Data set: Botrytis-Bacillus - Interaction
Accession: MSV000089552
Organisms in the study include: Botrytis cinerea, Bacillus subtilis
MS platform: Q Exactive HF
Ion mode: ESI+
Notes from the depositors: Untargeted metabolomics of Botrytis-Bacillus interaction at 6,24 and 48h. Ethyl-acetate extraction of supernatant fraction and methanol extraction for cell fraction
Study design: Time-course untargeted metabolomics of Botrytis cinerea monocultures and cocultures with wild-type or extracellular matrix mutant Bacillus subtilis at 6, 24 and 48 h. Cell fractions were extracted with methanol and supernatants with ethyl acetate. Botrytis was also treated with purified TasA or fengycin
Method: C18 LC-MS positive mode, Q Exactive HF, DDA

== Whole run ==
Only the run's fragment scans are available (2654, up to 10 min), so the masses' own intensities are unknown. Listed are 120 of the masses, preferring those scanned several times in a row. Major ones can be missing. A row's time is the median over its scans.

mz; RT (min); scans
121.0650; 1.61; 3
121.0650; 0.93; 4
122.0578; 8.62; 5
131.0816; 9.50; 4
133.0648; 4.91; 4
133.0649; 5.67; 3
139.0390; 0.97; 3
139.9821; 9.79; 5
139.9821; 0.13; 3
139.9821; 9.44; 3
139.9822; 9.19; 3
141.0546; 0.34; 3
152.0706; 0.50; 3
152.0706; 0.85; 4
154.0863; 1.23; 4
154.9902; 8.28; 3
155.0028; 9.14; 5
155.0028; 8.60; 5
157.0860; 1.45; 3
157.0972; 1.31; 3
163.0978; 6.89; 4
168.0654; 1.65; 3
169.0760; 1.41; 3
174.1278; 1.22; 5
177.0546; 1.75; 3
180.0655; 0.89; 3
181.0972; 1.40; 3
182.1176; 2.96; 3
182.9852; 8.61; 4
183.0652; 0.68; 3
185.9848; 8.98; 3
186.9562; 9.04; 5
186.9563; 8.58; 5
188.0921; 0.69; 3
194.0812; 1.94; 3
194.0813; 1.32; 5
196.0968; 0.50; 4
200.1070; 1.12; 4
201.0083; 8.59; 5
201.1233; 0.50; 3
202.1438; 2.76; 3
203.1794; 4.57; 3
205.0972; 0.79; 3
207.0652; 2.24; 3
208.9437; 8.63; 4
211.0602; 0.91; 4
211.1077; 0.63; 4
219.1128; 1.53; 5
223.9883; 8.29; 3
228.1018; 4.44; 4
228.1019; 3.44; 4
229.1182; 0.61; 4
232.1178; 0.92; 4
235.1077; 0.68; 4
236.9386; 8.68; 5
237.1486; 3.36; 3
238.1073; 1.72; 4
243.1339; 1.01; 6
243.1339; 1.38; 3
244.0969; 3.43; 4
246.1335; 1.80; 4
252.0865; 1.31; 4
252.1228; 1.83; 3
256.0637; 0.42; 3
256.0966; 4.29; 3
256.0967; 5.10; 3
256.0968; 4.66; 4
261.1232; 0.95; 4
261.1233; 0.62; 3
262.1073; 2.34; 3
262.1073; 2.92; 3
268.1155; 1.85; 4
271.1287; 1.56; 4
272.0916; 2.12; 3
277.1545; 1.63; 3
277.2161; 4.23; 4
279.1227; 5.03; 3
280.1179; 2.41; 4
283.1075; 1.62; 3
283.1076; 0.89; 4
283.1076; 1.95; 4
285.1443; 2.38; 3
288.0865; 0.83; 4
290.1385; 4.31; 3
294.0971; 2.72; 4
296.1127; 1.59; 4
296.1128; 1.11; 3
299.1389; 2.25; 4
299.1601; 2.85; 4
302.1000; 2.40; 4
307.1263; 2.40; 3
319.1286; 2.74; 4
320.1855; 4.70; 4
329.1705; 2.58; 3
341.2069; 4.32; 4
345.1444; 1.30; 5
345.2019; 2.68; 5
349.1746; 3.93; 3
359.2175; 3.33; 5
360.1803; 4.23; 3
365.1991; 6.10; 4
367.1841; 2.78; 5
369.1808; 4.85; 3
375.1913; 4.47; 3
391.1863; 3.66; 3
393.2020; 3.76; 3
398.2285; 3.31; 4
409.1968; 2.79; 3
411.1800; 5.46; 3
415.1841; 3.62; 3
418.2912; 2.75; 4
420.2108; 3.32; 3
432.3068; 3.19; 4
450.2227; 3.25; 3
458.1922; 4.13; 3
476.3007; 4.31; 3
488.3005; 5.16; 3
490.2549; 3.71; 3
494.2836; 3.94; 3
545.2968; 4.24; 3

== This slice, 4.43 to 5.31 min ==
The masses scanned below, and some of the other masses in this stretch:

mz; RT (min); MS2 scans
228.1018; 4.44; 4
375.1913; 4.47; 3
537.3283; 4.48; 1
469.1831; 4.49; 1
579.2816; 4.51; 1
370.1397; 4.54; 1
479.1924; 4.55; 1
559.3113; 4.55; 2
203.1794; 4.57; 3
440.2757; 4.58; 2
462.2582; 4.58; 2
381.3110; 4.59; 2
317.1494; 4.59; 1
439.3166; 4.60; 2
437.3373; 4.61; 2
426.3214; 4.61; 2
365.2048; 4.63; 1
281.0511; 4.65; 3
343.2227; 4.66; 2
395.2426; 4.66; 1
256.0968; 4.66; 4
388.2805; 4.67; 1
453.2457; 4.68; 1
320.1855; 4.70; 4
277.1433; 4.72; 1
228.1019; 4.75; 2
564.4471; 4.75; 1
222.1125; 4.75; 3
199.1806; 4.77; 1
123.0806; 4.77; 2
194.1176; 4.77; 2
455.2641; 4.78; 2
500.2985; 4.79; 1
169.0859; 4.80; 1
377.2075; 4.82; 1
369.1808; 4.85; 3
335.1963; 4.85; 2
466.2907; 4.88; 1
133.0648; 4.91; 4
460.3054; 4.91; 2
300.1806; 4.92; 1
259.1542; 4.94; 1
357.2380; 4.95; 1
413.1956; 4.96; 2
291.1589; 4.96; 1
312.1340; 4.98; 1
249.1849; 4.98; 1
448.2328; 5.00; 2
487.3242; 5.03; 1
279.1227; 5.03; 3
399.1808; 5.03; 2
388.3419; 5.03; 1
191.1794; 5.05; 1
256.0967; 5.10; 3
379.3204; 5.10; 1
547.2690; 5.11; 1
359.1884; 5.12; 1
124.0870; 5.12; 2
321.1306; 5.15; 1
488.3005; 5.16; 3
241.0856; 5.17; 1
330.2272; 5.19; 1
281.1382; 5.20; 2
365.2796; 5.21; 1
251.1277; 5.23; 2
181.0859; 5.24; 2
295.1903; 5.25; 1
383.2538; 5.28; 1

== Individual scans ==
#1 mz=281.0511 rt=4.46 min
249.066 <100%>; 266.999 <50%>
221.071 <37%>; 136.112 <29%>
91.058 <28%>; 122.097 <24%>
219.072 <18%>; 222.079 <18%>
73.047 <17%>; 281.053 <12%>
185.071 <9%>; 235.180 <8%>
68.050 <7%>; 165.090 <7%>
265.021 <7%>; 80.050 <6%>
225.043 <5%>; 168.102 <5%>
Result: Reads as siloxane background ion.

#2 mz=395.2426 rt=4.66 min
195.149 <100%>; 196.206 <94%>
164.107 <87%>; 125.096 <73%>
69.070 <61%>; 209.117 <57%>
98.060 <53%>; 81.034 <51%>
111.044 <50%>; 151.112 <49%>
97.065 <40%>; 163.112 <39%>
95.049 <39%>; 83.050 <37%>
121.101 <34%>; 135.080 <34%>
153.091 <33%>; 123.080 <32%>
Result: Ion formula probably C22H35O6+.
Peaks: 69.070 C5H9+ | 81.034 C5H5O+ | 83.050 C5H7O+ | 95.049 C6H7O+ | 97.065 C6H9O+ | 111.044 C6H7O2+ | 121.101 C9H13+ | 123.080 C8H11O+ | 125.096 C8H13O+ | 135.080 C9H11O+ | 151.112 C10H15O+ | 153.091 C9H13O2+ | 163.112 C11H15O+ | 209.117 C12H17O3+

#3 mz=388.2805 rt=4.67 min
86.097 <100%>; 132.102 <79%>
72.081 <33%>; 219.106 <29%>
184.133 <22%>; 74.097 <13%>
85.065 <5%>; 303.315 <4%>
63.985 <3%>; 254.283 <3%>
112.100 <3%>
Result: Ranked ion formulas (unconfirmed): C19H38N3O5+, score 0.54. The first would be C19H37N3O5 as [M+H]+. Assuming C19H38N3O5+: assigned product ions: 184.133 C10H18NO2+, 132.102 C6H14NO2+, 86.097 C5H12N+, 85.065 C5H9O+, 74.097 C4H12N+, 72.081 C4H10N+. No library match.

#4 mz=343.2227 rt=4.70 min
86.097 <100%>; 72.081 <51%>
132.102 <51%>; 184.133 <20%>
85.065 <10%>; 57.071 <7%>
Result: C17H31N2O5+; most likely C17H30N2O5 as [M+H]+. No structure assigned. Likely class: Carboxylic acids and derivatives.
Peaks: 57.071 C4H9+ | 72.081 C4H10N+ | 85.065 C5H9O+ | 86.097 C5H12N+ | 132.102 C6H14NO2+ | 184.133 C10H18NO2+

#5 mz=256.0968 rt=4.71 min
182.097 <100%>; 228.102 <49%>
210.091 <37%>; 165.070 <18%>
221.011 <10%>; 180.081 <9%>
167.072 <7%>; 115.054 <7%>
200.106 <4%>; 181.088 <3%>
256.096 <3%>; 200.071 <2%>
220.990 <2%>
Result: C15H14NO3+; most likely C15H13NO3 as [M+H]+. No structure assigned.
Peaks: 115.054 C9H7+ | 165.070 C13H9+ | 180.081 C13H10N+ | 182.097 C13H12N+ | 210.091 C14H12NO+ | 228.102 C14H14NO2+ | 256.096 C15H14NO3+ precursor
Possible structures for C15H13NO3 [M+H]+ (probability): O=Cc1ccc2n1C(Cc1ccccc1)C(=O)OC2, p=31% | something else, p=69%

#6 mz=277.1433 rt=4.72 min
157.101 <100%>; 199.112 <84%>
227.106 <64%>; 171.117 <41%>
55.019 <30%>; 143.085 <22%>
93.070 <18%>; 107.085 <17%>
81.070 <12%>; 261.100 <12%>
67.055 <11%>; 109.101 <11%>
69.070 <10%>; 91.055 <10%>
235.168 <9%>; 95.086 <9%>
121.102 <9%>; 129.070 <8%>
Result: Ion formula C16H21O4+; adduct and structure open.
Peaks: 55.019 C3H3O+ | 67.055 C5H7+ | 69.070 C5H9+ | 81.070 C6H9+ | 91.055 C7H7+ | 93.070 C7H9+ | 95.086 C7H11+ | 107.085 C8H11+ | 109.101 C8H13+ | 121.102 C9H13+ | 129.070 C10H9+ | 143.085 C11H11+ | 157.101 C12H13+ | 171.117 C13H15+ | 199.112 C14H15O+ | 227.106 C15H15O2+

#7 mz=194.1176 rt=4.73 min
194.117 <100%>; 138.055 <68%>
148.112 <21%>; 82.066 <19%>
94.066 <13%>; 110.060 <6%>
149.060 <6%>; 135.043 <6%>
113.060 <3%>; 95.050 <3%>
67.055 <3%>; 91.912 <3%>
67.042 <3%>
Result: Ion formula C11H16NO2+; adduct and structure open. May be an in-source fragment.
Peaks: 82.066 C5H8N+ | 94.066 C6H8N+ | 95.050 C6H7O+ | 110.060 C6H8NO+ | 113.060 C6H9O2+ | 135.043 C8H7O2+ | 138.055 C7H8NO2+ | 148.112 C10H14N+ | 149.060 C9H9O2+ | 194.117 C11H16NO2+ precursor

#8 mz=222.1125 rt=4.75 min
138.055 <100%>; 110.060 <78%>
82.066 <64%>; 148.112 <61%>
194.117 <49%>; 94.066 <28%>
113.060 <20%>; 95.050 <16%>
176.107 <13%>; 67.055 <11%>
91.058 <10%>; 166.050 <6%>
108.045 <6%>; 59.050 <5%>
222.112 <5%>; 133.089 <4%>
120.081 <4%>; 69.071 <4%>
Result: C12H16NO3+; most likely C12H15NO3 as [M+H]+. No structure assigned.
Peaks: 59.050 C3H7O+ | 67.055 C5H7+ | 82.066 C5H8N+ | 94.066 C6H8N+ | 95.050 C6H7O+ | 108.045 C6H6NO+ | 110.060 C6H8NO+ | 113.060 C6H9O2+ | 138.055 C7H8NO2+ | 148.112 C10H14N+ | 166.050 C8H8NO3+ | 176.107 C11H14NO+ | 194.117 C11H16NO2+ | 222.112 C12H16NO3+ precursor
Possible structures for C12H15NO3 [M+H]+ (probability): CCC(C)C1C(=O)OCc2ccc(C=O)n21, p=24% | Cc1ccc(C=O)n1C1C(=O)OC(C)C1C (in silico), p=3% | something else, p=73%

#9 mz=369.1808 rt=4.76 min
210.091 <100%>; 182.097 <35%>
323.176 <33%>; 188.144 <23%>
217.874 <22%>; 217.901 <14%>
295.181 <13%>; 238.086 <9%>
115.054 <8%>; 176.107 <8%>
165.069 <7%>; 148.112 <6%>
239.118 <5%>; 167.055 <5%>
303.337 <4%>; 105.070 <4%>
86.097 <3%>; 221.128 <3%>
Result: C21H25N2O4+; most likely C21H24N2O4 as [M+H]+. No structure assigned. Likely class: Carboxylic acids and derivatives.
Peaks: 105.070 C8H9+ | 115.054 C9H7+ | 148.112 C10H14N+ | 165.069 C13H9+ | 176.107 C11H14NO+ | 182.097 C13H12N+ | 188.144 C13H18N+ | 210.091 C14H12NO+ | 238.086 C15H12NO2+ | 239.118 C15H15N2O+ | 295.181 C19H23N2O+ | 323.176 C20H23N2O2+

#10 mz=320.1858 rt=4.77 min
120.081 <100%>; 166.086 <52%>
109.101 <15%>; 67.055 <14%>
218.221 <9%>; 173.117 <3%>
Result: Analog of 3-hydroxynonanoyl phenylalanine (CCCCCCC(O)CC(=O)NC(Cc1ccccc1)C(=O)O); mass difference -2.0157, -H2. That gives C18H25NO4 ([M+H]+). Likely change: two fewer hydrogens (one more ring or double bond). The link is tentative.
Peaks: 67.055 C5H7+ | 109.101 C8H13+ | 120.081 C8H10N+ | 166.086 C9H12NO2+

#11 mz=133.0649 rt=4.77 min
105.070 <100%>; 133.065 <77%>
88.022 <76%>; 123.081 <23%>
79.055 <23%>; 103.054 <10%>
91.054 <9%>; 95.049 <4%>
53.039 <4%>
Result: Ion formula C9H9O+; adduct and structure open. May be an in-source fragment.
Peaks: 79.055 C6H7+ | 91.054 C7H7+ | 95.049 C6H7O+ | 103.054 C8H7+ | 105.070 C8H9+ | 133.065 C9H9O+ precursor

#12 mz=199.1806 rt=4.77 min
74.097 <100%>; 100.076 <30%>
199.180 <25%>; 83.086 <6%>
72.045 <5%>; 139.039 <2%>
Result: C11H23N2O+; most likely C11H22N2O as [M+H]+. No structure assigned. Likely class: Organic carbonic acids and derivatives.
Peaks: 72.045 C3H6NO+ | 74.097 C4H12N+ | 83.086 C6H11+ | 100.076 C5H10NO+ | 199.180 C11H23N2O+ precursor
Possible structures for C11H22N2O [M+H]+ (probability): 3-cyclohexyl-1,1-diethylurea, CCN(CC)C(=O)NC1CCCCC1, p=20% | something else, p=80%

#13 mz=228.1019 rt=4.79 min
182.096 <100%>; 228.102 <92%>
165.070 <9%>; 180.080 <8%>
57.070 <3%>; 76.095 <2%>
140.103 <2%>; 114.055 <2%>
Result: Ion formula C14H14NO2+; adduct and structure open.
Peaks: 165.070 C13H9+ | 180.080 C13H10N+ | 182.096 C13H12N+ | 228.102 C14H14NO2+ precursor

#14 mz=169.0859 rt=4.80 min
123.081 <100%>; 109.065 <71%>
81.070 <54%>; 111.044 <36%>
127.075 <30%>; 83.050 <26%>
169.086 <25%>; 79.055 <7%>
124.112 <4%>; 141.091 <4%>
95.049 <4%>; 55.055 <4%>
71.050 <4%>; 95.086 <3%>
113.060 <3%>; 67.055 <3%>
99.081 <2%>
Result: Ion formula C9H13O3+; adduct and structure open.
Peaks: 79.055 C6H7+ | 81.070 C6H9+ | 83.050 C5H7O+ | 95.049 C6H7O+ | 109.065 C7H9O+ | 111.044 C6H7O2+ | 123.081 C8H11O+ | 127.075 C7H11O2+ | 141.091 C8H13O2+ | 169.086 C9H13O3+ precursor
Possible structures for C9H12O3 [M+H]+ (probability): 3-methyl-2-(3-oxobutyl)-2H-furan-5-one, CC(=O)CCC1OC(=O)C=C1C, p=9% | Epoxyoxophorone, CC1(C)CC(=O)C2OC2(C)C1=O, p=4% | 2-(3-oxobutyl)cyclopentane-1,3-dione, CC(=O)CCC1C(=O)CCC1=O, p=3% | CC(=O)CCC1=C(C)COC1=O (in silico), p=3% | something else, p=81%

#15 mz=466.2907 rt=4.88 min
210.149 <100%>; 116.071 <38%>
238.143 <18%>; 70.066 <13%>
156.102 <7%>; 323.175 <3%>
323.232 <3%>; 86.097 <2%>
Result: Ranked ion formulas (unconfirmed): C24H40N3O6+, score 0.55. The first would be C24H39N3O6 as [M+H]+. Assuming C24H40N3O6+: assigned product ions: 238.143 C13H20NO3+, 210.149 C12H20NO2+, 156.102 C8H14NO2+, 116.071 C5H10NO2+, 70.066 C4H8N+. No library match.

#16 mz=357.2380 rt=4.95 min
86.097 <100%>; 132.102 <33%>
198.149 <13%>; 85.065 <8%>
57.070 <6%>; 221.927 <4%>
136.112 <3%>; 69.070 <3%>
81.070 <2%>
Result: C18H33N2O5+; most likely C18H32N2O5 as [M+H]+. No structure assigned. Likely class: Carboxylic acids and derivatives.
Peaks: 57.070 C4H9+ | 85.065 C5H9O+ | 86.097 C5H12N+ | 132.102 C6H14NO2+ | 198.149 C11H20NO2+

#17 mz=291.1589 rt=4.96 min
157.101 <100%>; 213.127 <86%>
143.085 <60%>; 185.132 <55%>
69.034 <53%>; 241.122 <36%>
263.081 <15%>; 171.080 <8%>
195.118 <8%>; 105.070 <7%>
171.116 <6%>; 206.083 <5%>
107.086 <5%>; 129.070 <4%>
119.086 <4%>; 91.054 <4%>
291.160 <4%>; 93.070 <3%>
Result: Ion formula C17H23O4+; adduct and structure open.
Peaks: 69.034 C4H5O+ | 105.070 C8H9+ | 107.086 C8H11+ | 119.086 C9H11+ | 129.070 C10H9+ | 143.085 C11H11+ | 157.101 C12H13+ | 171.080 C12H11O+ | 185.132 C14H17+ | 195.118 C15H15+ | 213.127 C15H17O+ | 241.122 C16H17O2+ | 291.160 C17H23O4+ precursor

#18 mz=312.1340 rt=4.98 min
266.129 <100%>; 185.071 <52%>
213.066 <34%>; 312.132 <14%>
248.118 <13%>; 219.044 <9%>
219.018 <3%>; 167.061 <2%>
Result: C17H18N3O3+; most likely C17H17N3O3 as [M+H]+. No structure assigned.
Peaks: 185.071 C11H9N2O+ | 213.066 C12H9N2O2+ | 248.118 C16H14N3+ | 266.129 C16H16N3O+ | 312.132 C17H18N3O3+ precursor
Possible structures for C17H17N3O3 [M+H]+ (probability): CC(C)C(NC(=O)c1cc2c(cn1)[nH]c1ccccc12)C(=O)O, p=31% | CC(C)C(NC(=O)c1nccc2c1[nH]c1ccccc12)C(=O)O (in silico), p=9% | something else, p=60%

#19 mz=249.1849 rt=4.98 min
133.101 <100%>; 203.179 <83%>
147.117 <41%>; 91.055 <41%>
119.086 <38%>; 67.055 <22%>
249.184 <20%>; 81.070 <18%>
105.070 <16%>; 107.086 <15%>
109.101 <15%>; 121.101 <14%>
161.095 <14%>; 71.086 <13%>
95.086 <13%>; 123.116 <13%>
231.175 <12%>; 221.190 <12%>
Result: C16H25O2+; most likely C16H24O2 as [M+H]+. No structure assigned.
Peaks: 67.055 C5H7+ | 71.086 C5H11+ | 81.070 C6H9+ | 91.055 C7H7+ | 95.086 C7H11+ | 105.070 C8H9+ | 107.086 C8H11+ | 109.101 C8H13+ | 119.086 C9H11+ | 121.101 C9H13+ | 123.116 C9H15+ | 133.101 C10H13+ | 147.117 C11H15+ | 203.179 C15H23+ | 221.190 C15H25O+ | 231.175 C16H23O+ | 249.184 C16H25O2+ precursor

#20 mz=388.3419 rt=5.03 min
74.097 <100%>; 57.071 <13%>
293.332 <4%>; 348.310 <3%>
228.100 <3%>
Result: Ion formula C22H46NO4+; adduct and structure open.
Peaks: 57.071 C4H9+ | 74.097 C4H12N+

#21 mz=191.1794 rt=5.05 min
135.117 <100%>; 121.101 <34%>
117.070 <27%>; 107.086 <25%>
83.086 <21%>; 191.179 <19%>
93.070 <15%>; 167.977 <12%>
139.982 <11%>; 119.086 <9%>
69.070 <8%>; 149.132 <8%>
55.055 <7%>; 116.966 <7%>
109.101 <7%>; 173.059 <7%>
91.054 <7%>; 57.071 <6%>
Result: Ion formula C14H23+; adduct and structure open.
Peaks: 55.055 C4H7+ | 57.071 C4H9+ | 69.070 C5H9+ | 83.086 C6H11+ | 91.054 C7H7+ | 93.070 C7H9+ | 107.086 C8H11+ | 109.101 C8H13+ | 119.086 C9H11+ | 121.101 C9H13+ | 135.117 C10H15+ | 149.132 C11H17+ | 191.179 C14H23+ precursor

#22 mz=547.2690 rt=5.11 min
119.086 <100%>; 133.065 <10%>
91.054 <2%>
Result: Ranked ion formulas (unconfirmed): C33H39O7+, score 0.74. The first would be C33H38O7 as [M+H]+. Assuming C33H39O7+: fragments: 133.065 C9H9O+, 119.086 C9H11+. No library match.

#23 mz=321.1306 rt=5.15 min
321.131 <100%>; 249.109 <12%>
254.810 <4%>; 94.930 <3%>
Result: Ion formula probably C15H22NaO6+.

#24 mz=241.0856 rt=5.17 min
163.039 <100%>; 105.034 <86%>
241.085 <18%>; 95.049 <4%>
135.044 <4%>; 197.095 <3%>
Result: [M+H]+ of C15H12O3; best candidate, uncertain: methyl 4-benzoylbenzoate, COC(=O)c1ccc(C(=O)c2ccccc2)cc1. Likely class: Benzene and substituted derivatives.
Peaks: 105.034 C7H5O+ | 163.039 C9H7O3+ | 241.085 C15H13O3+ precursor
Possible structures for C15H12O3 [M+H]+ (probability): methyl 4-benzoylbenzoate, COC(=O)c1ccc(C(=O)c2ccccc2)cc1, p=51% | Cc1cc2ooc2c(C(=O)c2ccccc2)c1C, p=3% | something else, p=46%

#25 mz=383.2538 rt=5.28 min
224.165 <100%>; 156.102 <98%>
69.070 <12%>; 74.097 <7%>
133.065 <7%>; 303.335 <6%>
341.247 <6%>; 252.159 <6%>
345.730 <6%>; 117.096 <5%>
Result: Ion formula probably C20H35N2O5+.
Peaks: 69.070 C5H9+ | 74.097 C4H12N+ | 133.065 C9H9O+ | 156.102 C8H14NO2+ | 224.165 C13H22NO2+

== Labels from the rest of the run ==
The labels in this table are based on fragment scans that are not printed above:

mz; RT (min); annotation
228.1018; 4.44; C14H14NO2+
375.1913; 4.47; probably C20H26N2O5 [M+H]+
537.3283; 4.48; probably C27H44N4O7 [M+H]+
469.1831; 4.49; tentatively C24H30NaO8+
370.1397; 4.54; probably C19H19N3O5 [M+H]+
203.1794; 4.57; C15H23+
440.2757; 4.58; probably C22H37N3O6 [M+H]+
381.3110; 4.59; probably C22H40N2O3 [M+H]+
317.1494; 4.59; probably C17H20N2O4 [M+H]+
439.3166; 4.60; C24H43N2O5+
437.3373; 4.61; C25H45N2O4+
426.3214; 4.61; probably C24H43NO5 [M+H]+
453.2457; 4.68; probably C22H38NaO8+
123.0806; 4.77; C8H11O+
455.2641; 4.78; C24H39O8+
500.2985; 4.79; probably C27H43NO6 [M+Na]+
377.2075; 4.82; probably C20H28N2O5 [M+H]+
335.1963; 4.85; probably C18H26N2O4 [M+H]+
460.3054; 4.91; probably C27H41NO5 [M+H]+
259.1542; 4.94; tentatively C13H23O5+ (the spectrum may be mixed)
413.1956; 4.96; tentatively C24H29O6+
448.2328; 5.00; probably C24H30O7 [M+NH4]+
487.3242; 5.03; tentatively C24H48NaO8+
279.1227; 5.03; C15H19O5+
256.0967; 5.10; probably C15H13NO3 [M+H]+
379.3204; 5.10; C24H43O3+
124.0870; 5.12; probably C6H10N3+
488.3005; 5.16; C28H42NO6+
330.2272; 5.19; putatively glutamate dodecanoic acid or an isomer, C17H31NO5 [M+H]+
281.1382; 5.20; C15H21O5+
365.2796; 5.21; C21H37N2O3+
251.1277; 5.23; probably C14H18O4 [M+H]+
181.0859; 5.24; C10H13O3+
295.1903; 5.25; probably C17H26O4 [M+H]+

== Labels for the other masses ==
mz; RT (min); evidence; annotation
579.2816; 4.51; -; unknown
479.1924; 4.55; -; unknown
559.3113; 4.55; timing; probably [M+Na]+ of the molecule that gives 537.3283 (C27H44N4O7)
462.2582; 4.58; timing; probably [M+Na]+ of the molecule that gives 440.2757 (C22H37N3O6)
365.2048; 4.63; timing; probably [M+Na]+ of the molecule that gives 343.2227 (C17H30N2O5)
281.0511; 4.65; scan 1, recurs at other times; probably a siloxane background ion (perhaps background, or a peak's tail)
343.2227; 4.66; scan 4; probably C17H30N2O5 [M+H]+
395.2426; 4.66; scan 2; tentatively C22H35O6+
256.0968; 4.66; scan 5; probably C15H13NO3 [M+H]+
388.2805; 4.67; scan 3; unknown
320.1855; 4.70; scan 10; probably C18H25NO4 [M+H]+
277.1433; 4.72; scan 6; C16H21O4+
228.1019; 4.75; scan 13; C14H14NO2+
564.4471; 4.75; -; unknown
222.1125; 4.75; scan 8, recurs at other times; probably C12H15NO3 [M+H]+ (perhaps background, or a peak's tail)
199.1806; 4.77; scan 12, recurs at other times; probably C11H22N2O [M+H]+ (perhaps background, or a peak's tail)
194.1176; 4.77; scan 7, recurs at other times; C11H16NO2+ (perhaps background, or a peak's tail)
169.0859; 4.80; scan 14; C9H13O3+
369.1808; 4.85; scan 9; probably C21H24N2O4 [M+H]+
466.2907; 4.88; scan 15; unknown
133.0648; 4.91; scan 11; C9H9O+
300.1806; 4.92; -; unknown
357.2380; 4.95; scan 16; probably C18H32N2O5 [M+H]+
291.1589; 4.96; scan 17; C17H23O4+
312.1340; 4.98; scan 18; probably C17H17N3O3 [M+H]+
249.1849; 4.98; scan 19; probably C16H24O2 [M+H]+
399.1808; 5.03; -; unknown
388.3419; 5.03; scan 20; C22H46NO4+
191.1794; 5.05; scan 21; C14H23+
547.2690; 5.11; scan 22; unknown
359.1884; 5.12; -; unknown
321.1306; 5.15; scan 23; tentatively C15H22NaO6+
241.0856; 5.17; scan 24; tentatively methyl 4-benzoylbenzoate, C15H12O3 [M+H]+, usually a lab contaminant
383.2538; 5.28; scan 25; tentatively C20H35N2O5+

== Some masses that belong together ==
- At 4.48 min, 2 masses probably come from one molecule, C27H44N4O7: 537.3283 [M+H]+ and 559.3113 [M+Na]+.
- At 4.58 min, 2 masses probably come from one molecule, C22H37N3O6: 440.2757 [M+H]+ and 462.2582 [M+Na]+.
- At 4.66 min, 2 masses probably come from one molecule, C17H30N2O5: 343.2227 [M+H]+ and 365.2048 [M+Na]+.